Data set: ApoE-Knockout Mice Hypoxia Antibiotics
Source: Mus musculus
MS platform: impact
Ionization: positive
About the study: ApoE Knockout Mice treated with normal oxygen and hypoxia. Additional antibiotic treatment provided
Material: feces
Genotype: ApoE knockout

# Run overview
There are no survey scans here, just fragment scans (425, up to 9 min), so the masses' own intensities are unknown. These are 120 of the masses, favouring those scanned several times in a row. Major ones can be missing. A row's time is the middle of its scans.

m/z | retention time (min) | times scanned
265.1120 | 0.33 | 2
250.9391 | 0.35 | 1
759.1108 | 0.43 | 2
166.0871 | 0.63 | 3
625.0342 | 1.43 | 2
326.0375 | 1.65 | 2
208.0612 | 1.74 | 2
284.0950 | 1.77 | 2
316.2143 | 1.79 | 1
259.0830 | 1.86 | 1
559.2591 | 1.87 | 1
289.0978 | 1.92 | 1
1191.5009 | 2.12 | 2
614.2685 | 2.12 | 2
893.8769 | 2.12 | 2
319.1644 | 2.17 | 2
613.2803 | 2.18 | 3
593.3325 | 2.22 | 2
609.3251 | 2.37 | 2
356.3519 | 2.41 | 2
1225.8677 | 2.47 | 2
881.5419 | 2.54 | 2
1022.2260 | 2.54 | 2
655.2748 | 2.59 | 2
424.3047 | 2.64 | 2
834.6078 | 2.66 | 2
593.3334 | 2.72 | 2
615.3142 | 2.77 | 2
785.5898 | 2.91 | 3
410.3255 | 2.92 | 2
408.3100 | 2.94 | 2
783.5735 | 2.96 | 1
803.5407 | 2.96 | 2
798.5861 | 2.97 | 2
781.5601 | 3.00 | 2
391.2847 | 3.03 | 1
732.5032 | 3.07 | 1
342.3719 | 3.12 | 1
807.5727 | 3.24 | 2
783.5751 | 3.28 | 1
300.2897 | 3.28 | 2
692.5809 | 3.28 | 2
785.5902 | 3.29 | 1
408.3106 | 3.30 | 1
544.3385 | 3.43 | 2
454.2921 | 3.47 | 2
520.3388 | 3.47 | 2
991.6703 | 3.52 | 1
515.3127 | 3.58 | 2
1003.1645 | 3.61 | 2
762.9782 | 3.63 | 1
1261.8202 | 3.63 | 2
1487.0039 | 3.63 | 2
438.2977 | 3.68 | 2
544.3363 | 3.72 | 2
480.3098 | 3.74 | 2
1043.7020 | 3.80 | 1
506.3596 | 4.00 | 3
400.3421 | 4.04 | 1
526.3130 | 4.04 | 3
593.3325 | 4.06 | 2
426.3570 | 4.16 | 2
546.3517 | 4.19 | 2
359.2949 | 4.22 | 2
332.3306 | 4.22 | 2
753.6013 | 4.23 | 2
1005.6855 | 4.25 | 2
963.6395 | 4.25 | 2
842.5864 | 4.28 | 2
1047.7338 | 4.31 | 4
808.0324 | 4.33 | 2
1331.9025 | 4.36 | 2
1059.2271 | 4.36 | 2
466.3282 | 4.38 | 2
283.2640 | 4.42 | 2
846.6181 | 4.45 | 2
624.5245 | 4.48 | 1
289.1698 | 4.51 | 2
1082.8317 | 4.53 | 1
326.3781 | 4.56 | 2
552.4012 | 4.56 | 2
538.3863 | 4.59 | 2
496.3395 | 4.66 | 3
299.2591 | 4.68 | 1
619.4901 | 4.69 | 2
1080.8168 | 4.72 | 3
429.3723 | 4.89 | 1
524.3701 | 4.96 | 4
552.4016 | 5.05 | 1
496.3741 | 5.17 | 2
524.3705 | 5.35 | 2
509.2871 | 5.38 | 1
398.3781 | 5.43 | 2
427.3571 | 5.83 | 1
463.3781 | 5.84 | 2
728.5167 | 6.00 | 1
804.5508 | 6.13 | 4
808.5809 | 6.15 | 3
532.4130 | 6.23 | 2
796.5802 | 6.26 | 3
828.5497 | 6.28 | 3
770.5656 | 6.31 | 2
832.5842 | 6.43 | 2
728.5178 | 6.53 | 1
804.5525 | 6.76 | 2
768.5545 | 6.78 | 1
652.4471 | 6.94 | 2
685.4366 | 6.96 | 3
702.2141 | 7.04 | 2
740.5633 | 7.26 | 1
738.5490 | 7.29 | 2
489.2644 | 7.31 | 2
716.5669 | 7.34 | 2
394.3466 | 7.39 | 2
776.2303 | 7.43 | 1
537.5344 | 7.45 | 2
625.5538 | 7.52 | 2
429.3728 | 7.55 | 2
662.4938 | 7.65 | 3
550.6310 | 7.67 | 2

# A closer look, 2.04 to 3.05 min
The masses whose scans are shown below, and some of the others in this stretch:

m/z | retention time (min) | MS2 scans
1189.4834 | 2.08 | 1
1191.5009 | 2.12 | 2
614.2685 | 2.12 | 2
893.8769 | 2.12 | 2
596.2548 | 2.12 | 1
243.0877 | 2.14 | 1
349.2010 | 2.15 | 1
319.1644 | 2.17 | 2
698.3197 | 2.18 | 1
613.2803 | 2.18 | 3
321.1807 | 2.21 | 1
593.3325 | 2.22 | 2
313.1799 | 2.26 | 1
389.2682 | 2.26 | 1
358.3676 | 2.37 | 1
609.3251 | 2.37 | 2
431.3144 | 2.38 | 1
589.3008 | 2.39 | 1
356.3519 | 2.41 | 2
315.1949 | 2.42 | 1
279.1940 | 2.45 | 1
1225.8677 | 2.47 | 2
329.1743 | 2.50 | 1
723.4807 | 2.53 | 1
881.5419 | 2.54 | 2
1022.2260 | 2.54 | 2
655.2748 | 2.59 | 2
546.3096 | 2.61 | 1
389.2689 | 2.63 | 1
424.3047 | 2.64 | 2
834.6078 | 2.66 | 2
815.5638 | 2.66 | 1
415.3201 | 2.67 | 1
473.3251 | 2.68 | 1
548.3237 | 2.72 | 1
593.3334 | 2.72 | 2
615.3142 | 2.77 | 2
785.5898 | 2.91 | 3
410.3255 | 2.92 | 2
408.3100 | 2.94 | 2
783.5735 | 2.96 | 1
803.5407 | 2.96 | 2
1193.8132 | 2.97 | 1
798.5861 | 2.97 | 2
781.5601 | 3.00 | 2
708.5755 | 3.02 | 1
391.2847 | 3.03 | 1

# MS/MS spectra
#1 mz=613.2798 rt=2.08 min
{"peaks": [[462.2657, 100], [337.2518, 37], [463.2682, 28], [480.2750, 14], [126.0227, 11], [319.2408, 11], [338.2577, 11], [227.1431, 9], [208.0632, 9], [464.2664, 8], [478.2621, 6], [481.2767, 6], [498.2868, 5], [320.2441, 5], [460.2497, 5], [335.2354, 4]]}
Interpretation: Tentatively 3-Sulfocholyltaurine, CC(CCC(=O)NCCS(=O)(=O)O)C1CCC2C3C(O)CC4CC(OS(=O)(=O)O)CCC4(C)C3CC(O)C12C or a related isomer (C26H45NO10S2, [M+NH4]+). Confidence 0.52. Likely class: Steroids and steroid derivatives.
Chance of each structure for C26H45NO10S2 [M+NH4]+:
- 3-Sulfocholyltaurine, CC(CCC(=O)NCCS(=O)(=O)O)C1CCC2C3C(O)CC4CC(OS(=O)(=O)O)CCC4(C)C3CC(O)C12C, p=28%
- CC(CCC(=O)NCCS(=O)(=O)O)C1CCC2C3C(OS(=O)(=O)O)CC4CC(O)CCC4(C)C3CC(O)C12C, p=14%
- CC(CCC(=O)NCCS(=O)(=O)O)C1CCC2C3C(O)CC4CC(O)CCC4(C)C3CC(OS(=O)(=O)O)C12C (in silico), p=3%
- not listed, p=55%

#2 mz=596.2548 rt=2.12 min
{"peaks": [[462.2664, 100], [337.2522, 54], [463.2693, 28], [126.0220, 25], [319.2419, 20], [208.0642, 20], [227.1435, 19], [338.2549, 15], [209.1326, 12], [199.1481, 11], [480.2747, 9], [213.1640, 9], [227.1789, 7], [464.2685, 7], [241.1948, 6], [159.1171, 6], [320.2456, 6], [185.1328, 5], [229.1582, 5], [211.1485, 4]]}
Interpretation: Elutes with scan 1, and the two masses fit one molecule, C26H45NO10S2, as [M+NH4]+ there and [M+H]+ here. Tentatively 3-Sulfocholyltaurine, CC(CCC(=O)NCCS(=O)(=O)O)C1CCC2C3C(O)CC4CC(OS(=O)(=O)O)CCC4(C)C3CC(O)C12C or a related isomer (C26H45NO10S2, [M+H]+). Confidence 0.53. Likely class: Steroids and steroid derivatives.
Chance of each structure for C26H45NO10S2 [M+H]+:
- 3-Sulfocholyltaurine, CC(CCC(=O)NCCS(=O)(=O)O)C1CCC2C3C(O)CC4CC(OS(=O)(=O)O)CCC4(C)C3CC(O)C12C, p=40%
- CC(CCC(=O)NCCS(=O)(=O)O)C1CCC2C3C(OS(=O)(=O)O)CC4CC(O)CCC4(C)C3CC(O)C12C, p=13%
- CC(CCC(=O)NCCS(=O)(=O)O)C1CCC2C3C(OS(=O)(=O)O)C(O)C4CC(O)CCC4(C)C3CCC12C, p=6%
- not listed, p=41%

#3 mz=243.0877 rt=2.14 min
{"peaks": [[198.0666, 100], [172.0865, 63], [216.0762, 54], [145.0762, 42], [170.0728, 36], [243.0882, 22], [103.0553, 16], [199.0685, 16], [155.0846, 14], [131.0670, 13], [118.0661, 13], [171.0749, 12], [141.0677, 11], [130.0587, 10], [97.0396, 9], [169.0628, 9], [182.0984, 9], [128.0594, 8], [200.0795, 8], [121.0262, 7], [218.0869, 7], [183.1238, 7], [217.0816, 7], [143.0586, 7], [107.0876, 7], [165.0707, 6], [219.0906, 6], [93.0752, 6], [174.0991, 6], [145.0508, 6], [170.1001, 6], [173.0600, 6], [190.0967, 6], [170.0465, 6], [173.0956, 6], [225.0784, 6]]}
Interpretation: Neutral losses: HCN to 216.0762, CH3NO to 198.0666. [M+H]+ of C12H10N4O2, probably lumichrome, Cc1cc2nc3[nH]c(=O)[nH]c(=O)c3nc2cc1C. Confidence 0.84. Likely class: Pteridines and derivatives.
Chance of each structure for C12H10N4O2 [M+H]+:
- lumichrome, Cc1cc2nc3[nH]c(=O)[nH]c(=O)c3nc2cc1C, p=84%
- not listed, p=16%

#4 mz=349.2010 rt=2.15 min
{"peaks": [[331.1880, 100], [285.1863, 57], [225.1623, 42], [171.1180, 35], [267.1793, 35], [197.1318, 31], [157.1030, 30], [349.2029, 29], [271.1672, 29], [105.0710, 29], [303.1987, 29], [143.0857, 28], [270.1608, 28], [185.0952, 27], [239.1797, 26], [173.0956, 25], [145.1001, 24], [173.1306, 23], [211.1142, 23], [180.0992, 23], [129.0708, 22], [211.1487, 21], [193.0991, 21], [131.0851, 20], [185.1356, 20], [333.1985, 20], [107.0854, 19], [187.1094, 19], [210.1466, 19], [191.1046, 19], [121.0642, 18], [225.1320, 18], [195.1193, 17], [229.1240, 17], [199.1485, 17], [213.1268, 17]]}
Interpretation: Neutral losses: CH2O2 + H2O to 285.1863. Assigned product ions: 285.1863 C19H25O2+, 197.1318 C15H17+. C20H29O5+; most likely C20H28O5 as [M+H]+. No structure assigned.

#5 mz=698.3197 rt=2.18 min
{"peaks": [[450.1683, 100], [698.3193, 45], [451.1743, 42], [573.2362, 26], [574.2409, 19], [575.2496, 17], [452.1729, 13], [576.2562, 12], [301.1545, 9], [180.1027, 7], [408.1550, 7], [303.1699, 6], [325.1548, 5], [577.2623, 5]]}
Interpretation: C35H48N5O8S+; most likely C35H47N5O8S as [M+H]+. No structure assigned. Confidence 0.74.
Chance of each structure for C35H47N5O8S [M+H]+:
- C=CC1=C(C)C(Cc2[nH]c(Cc3[nH]c(CC4NC(=O)C(CC)=C4C)c(C)c3CCC(=O)O)c(CCC(=O)NCCS(=O)(=O)O)c2C)NC1=O (in silico), p=15%
- not listed, p=85%

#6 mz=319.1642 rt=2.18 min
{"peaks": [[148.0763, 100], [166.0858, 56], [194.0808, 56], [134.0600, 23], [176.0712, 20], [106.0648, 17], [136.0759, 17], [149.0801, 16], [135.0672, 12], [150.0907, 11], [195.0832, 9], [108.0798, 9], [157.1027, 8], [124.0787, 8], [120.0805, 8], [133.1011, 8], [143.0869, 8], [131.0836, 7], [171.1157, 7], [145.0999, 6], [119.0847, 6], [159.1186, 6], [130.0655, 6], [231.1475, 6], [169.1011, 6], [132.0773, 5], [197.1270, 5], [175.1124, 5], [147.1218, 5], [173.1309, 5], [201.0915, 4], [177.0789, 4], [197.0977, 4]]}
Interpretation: C17H23N2O4+; most likely C17H22N2O4 as [M+H]+. No structure assigned. Confidence 0.84.

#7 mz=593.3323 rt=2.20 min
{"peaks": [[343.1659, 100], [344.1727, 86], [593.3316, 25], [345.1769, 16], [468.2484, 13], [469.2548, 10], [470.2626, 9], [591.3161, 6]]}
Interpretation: C33H45N4O6+; most likely C33H44N4O6 as [M+H]+. No structure assigned. Confidence 0.88. Likely class: Tetrapyrroles and derivatives.
Chance of each structure for C33H44N4O6 [M+H]+:
- CCC1=C(C)C(=O)NC1CC1=NC(=Cc2[nH]c(CC3NC(=O)C(CC)C3C)c(C)c2CCC(=O)O)C(CCC(=O)O)=C1C (in silico), p=12%
- CCC=C(C)C(Cc1[nH]c(C=C2N=C(CC3NC(=O)C(C)=C3CC)C(C)=C2CCC(=O)O)c(CCC(=O)O)c1C)NC=O, p=4%
- not listed, p=84%

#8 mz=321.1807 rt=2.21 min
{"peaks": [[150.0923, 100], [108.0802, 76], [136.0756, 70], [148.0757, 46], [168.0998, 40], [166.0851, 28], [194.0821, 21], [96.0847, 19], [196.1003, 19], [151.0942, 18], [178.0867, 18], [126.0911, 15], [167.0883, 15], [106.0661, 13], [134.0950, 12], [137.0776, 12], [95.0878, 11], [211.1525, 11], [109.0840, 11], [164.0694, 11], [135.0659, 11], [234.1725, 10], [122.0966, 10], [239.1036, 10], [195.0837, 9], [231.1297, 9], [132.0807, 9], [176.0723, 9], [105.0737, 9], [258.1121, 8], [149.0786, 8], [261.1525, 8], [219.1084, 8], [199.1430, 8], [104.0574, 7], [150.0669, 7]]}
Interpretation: Tentative composition C17H25N2O4+. Another ion of the same compound would help confirm this. Confidence 0.59.

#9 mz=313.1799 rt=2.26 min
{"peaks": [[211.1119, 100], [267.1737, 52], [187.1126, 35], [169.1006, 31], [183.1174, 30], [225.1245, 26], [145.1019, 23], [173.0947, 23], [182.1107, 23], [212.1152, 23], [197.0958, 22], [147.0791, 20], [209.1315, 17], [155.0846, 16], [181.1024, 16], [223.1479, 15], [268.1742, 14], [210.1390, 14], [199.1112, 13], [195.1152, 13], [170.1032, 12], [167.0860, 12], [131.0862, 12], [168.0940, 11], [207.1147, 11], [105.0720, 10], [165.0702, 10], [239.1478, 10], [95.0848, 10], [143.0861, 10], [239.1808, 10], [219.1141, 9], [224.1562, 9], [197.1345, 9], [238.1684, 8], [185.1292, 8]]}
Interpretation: Peaks explained: 267.1737 C19H23O+, 211.1119 C15H15O+, 187.1126 C13H15O+, 183.1174 C14H15+, 169.1006 C13H13+, 145.1019 C11H13+. C20H25O3+; most likely C20H24O3 as [M+H]+. No structure assigned. Confidence 0.86.
Chance of each structure for C20H24O3 [M+H]+:
- CCc1c(C)ccc2c1C(=O)CC1C3(C)CCCC21COC3=O, p=26%
- C=C(C)c1ccc2c(c1)C(=O)CC1C(C)(C(=O)O)CCCC21C (in silico), p=8%
- CCc1c(C)ccc2c1C(=O)CC1C3(C)CCCC21OCC3=O, p=4%
- not listed, p=62%

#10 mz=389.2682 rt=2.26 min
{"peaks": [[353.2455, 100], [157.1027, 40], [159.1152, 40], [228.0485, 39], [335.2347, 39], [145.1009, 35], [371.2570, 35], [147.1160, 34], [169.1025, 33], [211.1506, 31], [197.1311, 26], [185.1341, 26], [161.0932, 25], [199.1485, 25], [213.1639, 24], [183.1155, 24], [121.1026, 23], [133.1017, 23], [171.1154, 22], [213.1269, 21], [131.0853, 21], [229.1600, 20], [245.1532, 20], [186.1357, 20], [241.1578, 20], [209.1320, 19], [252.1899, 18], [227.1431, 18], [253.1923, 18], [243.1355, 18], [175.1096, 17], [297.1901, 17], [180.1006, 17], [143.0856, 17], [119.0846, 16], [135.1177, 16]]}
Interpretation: Ion formula C24H37O4+; adduct and structure open. This scan alone may not settle the call.

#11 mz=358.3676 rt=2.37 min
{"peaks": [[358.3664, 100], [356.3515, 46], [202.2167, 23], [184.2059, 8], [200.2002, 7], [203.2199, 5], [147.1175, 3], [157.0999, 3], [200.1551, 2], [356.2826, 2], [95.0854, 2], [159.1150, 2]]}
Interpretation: C22H48NO2+; most likely C22H48NO2 as [M]+. No structure assigned.

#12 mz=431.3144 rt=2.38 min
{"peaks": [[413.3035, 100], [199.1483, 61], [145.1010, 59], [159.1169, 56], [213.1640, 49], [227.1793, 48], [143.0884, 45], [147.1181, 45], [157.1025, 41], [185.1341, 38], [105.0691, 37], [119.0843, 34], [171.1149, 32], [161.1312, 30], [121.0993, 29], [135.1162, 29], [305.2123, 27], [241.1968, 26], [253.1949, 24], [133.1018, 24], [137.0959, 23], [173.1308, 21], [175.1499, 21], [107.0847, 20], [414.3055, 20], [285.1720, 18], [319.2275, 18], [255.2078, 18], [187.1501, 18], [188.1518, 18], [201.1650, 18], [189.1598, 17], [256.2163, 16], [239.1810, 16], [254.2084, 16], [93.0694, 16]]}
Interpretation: Neutral losses: H2O to 413.3035. Fragment formulas: 413.3035 C27H41O3+, 227.1793 C17H23+, 213.1640 C16H21+, 199.1483 C15H19+, 159.1169 C12H15+, 145.1010 C11H13+. Ion formula C27H43O4+; adduct and structure open.

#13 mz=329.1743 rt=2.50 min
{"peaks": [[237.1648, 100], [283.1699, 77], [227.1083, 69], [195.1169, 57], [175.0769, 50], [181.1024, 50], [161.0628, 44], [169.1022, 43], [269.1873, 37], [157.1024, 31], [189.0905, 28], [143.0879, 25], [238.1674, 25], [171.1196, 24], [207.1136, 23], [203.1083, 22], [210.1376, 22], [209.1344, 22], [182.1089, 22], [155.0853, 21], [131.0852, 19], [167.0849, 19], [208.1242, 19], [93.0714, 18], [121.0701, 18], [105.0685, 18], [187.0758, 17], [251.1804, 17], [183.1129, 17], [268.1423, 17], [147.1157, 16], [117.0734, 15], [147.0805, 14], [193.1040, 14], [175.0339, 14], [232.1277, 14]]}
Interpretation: Neutral losses: CH2O2 to 283.1699. C20H25O4+; most likely C20H24O4 as [M+H]+. No structure assigned.

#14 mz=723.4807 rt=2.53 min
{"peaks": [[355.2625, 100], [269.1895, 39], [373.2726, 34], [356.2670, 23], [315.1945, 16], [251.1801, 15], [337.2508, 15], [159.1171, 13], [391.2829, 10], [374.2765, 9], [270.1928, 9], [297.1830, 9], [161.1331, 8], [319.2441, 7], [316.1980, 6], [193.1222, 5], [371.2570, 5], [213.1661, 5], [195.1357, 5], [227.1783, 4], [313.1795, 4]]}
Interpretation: Fragments with one fitting formula: 161.1331 C12H17+, 159.1171 C12H15+. Formula: undetermined. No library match.

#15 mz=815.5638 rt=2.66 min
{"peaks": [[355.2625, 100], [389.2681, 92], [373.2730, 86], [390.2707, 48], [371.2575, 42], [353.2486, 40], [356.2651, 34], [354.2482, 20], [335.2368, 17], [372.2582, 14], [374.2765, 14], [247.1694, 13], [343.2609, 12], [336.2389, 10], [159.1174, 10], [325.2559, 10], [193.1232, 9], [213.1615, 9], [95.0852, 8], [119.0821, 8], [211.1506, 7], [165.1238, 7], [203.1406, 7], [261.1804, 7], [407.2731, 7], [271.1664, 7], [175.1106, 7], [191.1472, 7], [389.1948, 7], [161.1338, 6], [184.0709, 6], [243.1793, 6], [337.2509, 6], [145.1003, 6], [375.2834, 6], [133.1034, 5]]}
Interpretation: Fragments with one fitting formula: 159.1174 C12H15+, 95.0852 C7H11+. Formula: undetermined. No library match.

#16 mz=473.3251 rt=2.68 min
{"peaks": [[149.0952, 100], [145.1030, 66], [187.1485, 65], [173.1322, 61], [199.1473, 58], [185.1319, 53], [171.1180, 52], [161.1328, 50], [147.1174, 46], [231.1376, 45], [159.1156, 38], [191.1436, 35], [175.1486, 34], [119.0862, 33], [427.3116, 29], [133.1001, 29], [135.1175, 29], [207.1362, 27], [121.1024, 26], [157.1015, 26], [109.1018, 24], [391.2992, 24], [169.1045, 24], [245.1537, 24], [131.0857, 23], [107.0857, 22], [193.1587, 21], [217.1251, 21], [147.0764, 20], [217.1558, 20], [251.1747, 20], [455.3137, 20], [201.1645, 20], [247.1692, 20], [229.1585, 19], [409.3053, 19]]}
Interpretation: C29H45O5+; most likely C29H44O5 as [M+H]+. No structure assigned. Confidence 0.88.

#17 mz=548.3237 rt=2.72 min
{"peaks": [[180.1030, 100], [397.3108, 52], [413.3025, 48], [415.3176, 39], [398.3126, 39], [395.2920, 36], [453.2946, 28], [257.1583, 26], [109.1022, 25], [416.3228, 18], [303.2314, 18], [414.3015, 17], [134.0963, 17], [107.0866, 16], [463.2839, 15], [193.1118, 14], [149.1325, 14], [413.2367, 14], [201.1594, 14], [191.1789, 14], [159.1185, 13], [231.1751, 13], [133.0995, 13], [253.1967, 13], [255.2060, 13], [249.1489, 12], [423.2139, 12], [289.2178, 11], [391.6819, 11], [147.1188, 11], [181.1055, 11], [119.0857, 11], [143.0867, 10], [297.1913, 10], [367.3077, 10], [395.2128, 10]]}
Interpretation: Ion formula C27H50NO8S+; adduct and structure open. This scan alone may not settle the call.

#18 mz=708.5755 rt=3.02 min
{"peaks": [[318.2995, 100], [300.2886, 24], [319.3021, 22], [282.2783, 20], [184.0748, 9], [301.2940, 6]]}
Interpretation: Fragments: 318.2995 C18H40NO3+, 300.2886 C18H38NO2+, 282.2783 C18H36NO+. Tentative composition C42H78NO7+. Confidence 0.80.

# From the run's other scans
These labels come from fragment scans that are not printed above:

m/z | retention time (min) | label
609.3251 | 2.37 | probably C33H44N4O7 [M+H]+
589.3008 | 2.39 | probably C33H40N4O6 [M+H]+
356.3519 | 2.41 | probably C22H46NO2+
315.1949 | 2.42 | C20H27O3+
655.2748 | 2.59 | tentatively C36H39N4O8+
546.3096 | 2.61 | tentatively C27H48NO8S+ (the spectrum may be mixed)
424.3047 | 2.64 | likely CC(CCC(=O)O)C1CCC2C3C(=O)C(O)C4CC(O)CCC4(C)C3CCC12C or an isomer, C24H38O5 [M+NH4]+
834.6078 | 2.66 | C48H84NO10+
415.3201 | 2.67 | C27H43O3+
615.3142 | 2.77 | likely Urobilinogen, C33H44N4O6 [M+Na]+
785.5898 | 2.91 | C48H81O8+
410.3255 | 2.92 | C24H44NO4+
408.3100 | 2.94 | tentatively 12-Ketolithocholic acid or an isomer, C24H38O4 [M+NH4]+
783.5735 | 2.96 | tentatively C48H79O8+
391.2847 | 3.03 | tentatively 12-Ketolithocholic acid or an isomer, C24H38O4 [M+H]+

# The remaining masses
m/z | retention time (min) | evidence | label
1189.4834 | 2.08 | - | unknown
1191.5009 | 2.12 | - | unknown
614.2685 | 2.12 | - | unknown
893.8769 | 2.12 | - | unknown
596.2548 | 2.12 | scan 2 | tentatively 3-Sulfocholyltaurine or an isomer, C26H45NO10S2 [M+H]+
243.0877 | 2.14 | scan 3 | likely lumichrome, C12H10N4O2 [M+H]+
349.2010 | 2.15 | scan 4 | probably C20H28O5 [M+H]+
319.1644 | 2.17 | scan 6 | probably C17H22N2O4 [M+H]+
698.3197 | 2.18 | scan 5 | probably C35H47N5O8S [M+H]+
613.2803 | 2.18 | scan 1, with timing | probably [M+NH4]+ of the molecule that gives 596.2548 (tentatively 3-Sulfocholyltaurine or an isomer)
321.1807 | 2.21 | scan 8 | tentatively C17H25N2O4+
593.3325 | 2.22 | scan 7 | probably C33H44N4O6 [M+H]+
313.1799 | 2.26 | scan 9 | probably C20H24O3 [M+H]+
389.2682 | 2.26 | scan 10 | probably C24H37O4+
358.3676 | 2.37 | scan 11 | probably C22H48NO2 [M]+
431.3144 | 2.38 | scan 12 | probably C27H43O4+
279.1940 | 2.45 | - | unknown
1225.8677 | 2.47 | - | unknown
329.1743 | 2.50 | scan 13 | probably C20H24O4 [M+H]+
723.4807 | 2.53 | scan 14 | unknown
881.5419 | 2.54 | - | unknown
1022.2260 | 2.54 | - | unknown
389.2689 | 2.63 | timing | probably [M+H-H2O]+ of the molecule that gives 424.3047 (C24H38O5)
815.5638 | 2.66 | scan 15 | unknown
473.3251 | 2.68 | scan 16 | probably C29H44O5 [M+H]+
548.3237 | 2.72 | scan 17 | probably C27H50NO8S+
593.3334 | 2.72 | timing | probably [M+H]+ of the molecule that gives 615.3142 (likely Urobilinogen)
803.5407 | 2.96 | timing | probably [2M+Na]+ of the molecule that gives 408.3100 (tentatively 12-Ketolithocholic acid or an isomer)
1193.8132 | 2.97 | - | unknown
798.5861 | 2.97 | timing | probably [2M+NH4]+ of the molecule that gives 391.2847 (tentatively 12-Ketolithocholic acid or an isomer)
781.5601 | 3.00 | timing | probably [2M+H]+ of the molecule that gives 391.2847 (tentatively 12-Ketolithocholic acid or an isomer)
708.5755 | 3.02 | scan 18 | tentatively C42H78NO7+

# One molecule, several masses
- At 2.12 min, 2 masses probably come from one molecule, tentatively 3-Sulfocholyltaurine or an isomer (C26H45NO10S2): 596.2548 [M+H]+ and 613.2803 [M+NH4]+.
- At 2.64 min, 2 masses probably come from one molecule, likely CC(CCC(=O)O)C1CCC2C3C(=O)C(O)C4CC(O)CCC4(C)C3CCC12C or an isomer (C24H38O5): 424.3047 [M+NH4]+ and 389.2689 [M+H-H2O]+.
- At 2.77 min, 2 masses probably come from one molecule, likely Urobilinogen (C33H44N4O6): 615.3142 [M+Na]+ and 593.3334 [M+H]+.
- At 2.94 min, 2 masses probably come from one molecule, tentatively 12-Ketolithocholic acid or an isomer (C24H38O4): 408.3100 [M+NH4]+ and 803.5407 [2M+Na]+.
- At 3.03 min, 3 masses probably come from one molecule, tentatively 12-Ketolithocholic acid or an isomer (C24H38O4): 391.2847 [M+H]+, 781.5601 [2M+H]+ and 798.5861 [2M+NH4]+.